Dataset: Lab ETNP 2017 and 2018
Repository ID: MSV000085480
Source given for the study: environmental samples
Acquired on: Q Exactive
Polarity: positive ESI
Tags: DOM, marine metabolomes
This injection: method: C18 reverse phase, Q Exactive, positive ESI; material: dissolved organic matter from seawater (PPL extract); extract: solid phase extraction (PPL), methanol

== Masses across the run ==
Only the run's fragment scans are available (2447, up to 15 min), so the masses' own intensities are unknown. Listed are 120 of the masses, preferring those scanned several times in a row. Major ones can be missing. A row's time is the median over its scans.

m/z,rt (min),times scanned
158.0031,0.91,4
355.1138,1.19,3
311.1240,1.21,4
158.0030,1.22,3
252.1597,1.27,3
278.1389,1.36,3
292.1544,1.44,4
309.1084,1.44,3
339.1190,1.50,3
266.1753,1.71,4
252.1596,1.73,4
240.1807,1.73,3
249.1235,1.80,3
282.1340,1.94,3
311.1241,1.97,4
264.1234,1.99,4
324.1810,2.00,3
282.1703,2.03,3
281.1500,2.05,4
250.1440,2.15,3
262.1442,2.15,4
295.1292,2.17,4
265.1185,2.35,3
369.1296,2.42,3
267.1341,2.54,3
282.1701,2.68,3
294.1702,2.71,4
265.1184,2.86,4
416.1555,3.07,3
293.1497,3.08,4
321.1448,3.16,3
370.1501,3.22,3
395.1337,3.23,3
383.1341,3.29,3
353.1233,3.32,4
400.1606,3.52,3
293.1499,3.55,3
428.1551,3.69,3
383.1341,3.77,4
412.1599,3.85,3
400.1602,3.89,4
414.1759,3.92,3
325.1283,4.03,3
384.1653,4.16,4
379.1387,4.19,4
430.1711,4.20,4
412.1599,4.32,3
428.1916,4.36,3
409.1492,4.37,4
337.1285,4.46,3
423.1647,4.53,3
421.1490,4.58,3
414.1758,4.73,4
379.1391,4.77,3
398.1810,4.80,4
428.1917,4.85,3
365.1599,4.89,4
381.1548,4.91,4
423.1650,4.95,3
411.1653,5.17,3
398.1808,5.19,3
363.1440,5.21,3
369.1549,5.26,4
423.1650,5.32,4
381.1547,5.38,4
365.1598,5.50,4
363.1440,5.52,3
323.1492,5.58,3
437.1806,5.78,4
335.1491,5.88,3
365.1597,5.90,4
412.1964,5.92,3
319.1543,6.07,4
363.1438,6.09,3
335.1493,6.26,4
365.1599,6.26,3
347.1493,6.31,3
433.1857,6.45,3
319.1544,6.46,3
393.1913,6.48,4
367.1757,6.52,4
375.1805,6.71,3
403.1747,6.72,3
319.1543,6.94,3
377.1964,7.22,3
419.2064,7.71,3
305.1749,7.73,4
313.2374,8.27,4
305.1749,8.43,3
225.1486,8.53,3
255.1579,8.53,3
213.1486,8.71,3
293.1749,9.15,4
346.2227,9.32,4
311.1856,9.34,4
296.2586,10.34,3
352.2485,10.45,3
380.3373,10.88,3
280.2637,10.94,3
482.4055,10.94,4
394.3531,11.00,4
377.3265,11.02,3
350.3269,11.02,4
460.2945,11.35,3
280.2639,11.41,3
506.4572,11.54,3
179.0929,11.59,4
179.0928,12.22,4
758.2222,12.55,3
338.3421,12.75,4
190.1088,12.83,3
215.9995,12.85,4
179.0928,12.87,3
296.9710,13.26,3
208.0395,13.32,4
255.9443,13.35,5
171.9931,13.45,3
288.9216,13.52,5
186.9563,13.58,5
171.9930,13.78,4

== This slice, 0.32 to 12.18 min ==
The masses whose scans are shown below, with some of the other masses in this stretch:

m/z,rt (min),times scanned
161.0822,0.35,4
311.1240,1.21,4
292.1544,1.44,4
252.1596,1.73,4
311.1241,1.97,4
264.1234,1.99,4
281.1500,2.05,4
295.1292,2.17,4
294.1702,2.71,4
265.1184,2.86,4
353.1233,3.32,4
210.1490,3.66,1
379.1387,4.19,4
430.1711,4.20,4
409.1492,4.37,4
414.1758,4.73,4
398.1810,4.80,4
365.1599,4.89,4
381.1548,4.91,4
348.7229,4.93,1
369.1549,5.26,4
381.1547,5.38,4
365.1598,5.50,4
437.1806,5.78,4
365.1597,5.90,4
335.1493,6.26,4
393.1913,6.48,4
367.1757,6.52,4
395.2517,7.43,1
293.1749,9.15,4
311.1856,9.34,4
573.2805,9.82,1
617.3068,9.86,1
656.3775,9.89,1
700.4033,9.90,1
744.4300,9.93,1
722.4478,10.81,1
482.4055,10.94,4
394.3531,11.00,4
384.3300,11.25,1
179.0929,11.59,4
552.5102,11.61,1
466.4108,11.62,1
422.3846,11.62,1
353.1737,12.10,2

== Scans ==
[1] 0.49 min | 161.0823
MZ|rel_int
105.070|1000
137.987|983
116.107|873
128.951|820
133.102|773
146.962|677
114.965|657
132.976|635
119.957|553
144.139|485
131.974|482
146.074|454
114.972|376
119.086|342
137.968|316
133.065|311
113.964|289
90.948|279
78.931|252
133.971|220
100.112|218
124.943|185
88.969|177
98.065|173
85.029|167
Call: Reads as inorganic or metal-containing ion. A better scan would help confirm this.

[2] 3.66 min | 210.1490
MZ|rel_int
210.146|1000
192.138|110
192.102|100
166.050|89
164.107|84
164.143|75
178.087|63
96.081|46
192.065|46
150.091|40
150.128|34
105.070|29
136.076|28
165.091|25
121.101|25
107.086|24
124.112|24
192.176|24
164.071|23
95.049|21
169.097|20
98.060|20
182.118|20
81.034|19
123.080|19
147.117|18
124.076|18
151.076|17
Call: Neutral losses: H2O to 192.138, CH2O2 to 164.143, C2H6O to 164.107, C2H4O2 to 150.128. Small ions: 164.143 C11H18N+, 164.107 C10H14NO+, 150.128 C10H16N+, 150.091 C9H12NO+, 96.081 C6H10N+.

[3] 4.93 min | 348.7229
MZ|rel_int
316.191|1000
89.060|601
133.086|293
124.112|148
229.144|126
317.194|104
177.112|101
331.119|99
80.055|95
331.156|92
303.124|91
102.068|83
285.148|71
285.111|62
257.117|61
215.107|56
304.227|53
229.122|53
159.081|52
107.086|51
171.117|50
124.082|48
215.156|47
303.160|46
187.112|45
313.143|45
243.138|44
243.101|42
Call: Small ions: 133.086 C6H13O3+, 124.112 C8H14N+, 107.086 C8H11+, 89.060 C4H9O2+.

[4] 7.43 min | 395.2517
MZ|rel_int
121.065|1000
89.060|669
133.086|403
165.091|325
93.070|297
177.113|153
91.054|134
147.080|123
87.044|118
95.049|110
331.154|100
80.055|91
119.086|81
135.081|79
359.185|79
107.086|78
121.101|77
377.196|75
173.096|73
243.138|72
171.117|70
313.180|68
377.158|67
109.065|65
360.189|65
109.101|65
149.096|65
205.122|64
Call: Small ions: 165.091 C10H13O2+, 133.086 C6H13O3+, 121.065 C8H9O+, 93.070 C7H9+, 89.060 C4H9O2+.

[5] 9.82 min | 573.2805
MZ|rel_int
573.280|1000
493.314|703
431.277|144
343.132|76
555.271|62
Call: Likely formula C26H47O10P ([M+Na]+, ion C26H47NaO10P+). This ion alone may not settle the call.

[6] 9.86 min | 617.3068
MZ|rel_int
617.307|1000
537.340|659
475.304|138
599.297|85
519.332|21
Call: Neutral losses: H2O to 599.297, HPO3 to 537.340.

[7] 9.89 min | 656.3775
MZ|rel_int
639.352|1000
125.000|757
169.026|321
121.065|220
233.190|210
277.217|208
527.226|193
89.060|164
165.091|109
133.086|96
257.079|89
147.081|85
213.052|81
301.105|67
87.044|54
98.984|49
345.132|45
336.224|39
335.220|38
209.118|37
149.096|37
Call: Candidate ion formulas, none certain: C30H59NO12P+, score 0.37; C35H55NNaO9+, score 0.28. Neutral losses: NH3 to 639.352. Small ions: 165.091 C10H13O2+, 133.086 C6H13O3+, 121.065 C8H9O+, 89.060 C4H9O2+, 87.044 C4H7O2+.

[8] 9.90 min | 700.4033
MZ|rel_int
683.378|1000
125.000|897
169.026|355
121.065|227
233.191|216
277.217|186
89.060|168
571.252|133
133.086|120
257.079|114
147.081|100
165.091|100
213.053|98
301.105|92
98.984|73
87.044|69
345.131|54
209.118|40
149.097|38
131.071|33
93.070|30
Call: Candidate ion formulas, none certain: C37H59NNaO10+, score 0.52. Top candidate: [M+Na]+ of C37H59NO10. Neutral losses: NH3 to 683.378. Small ions: 165.091 C10H13O2+, 133.086 C6H13O3+, 121.065 C8H9O+, 89.060 C4H9O2+, 87.044 C4H7O2+.

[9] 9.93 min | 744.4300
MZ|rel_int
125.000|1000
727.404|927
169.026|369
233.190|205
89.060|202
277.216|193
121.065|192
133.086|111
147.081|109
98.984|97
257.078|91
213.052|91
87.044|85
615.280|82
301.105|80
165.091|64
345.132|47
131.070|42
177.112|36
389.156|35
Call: Candidate ion formulas, none certain: C39H63NNaO11+, score 0.52. Top candidate: [M+Na]+ of C39H63NO11. Neutral losses: NH3 to 727.404. Small ions: 165.091 C10H13O2+, 133.086 C6H13O3+, 121.065 C8H9O+, 89.060 C4H9O2+, 87.044 C4H7O2+.

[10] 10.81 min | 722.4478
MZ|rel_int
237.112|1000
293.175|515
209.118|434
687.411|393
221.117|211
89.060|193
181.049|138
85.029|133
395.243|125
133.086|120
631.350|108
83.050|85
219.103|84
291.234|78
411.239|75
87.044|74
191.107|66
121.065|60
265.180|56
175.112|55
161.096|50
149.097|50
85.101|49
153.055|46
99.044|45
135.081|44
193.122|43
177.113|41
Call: Tentative composition C39H64NO11+.

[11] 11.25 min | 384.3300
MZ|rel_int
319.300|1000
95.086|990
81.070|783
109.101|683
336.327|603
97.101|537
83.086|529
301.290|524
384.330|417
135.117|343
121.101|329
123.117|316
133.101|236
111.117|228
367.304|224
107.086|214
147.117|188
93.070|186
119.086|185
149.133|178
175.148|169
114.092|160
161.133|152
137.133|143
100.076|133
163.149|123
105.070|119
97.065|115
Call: Likely formula C23H45NOS ([M+H]+, ion C23H46NOS+).

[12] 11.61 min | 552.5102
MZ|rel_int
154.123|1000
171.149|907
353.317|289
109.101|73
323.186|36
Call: Candidate ion formulas, none certain: C33H66N3O3+, score 0.23. Small ions: 171.149 C9H19N2O+, 154.123 C9H16NO+, 109.101 C8H13+.

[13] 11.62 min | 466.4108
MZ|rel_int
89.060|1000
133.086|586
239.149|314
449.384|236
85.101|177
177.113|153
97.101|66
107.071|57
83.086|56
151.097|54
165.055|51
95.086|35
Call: Tentatively CCCCCCCCCCCCCCCOCCOCCOCCOCCOCCO or a related isomer (C25H52O6, [M+NH4]+). Likely class: Organooxygen compounds.

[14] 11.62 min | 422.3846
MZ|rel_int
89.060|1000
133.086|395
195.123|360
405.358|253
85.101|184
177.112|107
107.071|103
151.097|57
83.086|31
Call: Tentatively 2-[2-[2-(2-pentadecoxyethoxy)ethoxy]ethoxy]ethanol, CCCCCCCCCCCCCCCOCCOCCOCCOCCO or a related isomer (C23H48O5, [M+NH4]+). Likely class: Organooxygen compounds.

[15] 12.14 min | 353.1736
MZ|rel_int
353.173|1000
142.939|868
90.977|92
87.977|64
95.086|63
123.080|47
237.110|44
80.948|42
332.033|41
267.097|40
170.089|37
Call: Small ions: 123.080 C8H11O+, 95.086 C7H11+.

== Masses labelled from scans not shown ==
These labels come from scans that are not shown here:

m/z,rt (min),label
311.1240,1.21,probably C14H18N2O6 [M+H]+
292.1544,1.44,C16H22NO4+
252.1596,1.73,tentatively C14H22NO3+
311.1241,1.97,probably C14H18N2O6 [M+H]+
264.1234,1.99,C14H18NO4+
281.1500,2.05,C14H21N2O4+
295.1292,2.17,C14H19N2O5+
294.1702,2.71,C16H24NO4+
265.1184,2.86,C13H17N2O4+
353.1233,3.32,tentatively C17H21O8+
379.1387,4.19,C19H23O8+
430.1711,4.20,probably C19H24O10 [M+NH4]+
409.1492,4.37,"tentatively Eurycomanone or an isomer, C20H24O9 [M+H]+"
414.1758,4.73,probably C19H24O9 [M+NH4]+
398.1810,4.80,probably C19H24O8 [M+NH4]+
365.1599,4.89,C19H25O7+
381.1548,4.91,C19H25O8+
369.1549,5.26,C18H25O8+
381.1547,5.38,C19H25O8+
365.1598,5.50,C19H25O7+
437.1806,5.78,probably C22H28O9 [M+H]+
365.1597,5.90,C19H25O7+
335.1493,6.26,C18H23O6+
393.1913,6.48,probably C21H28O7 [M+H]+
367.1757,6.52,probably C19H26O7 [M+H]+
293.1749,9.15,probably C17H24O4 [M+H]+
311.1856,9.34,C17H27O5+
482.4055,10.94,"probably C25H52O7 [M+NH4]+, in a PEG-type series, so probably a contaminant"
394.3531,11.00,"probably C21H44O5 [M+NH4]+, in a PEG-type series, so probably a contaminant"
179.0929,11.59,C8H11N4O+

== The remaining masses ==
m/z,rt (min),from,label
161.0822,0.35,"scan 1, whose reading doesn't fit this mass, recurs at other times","no label (perhaps background, or a peak's tail)"
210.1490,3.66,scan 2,no label
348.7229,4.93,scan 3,no label
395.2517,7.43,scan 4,no label
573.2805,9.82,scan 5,probably C26H47O10P [M+Na]+
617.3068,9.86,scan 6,no label
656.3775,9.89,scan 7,no label
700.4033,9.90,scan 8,no label
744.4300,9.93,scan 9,no label
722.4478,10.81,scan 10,tentatively C39H64NO11+
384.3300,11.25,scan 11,probably C23H45NOS [M+H]+
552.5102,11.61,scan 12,no label
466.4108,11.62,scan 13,"tentatively CCCCCCCCCCCCCCCOCCOCCOCCOCCOCCO or an isomer, C25H52O6 [M+NH4]+, usually a lab contaminant"
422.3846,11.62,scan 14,"tentatively 2-[2-[2-(2-pentadecoxyethoxy)ethoxy]ethoxy]ethanol or an isomer, C23H48O5 [M+NH4]+, usually a lab contaminant"
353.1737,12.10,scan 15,no label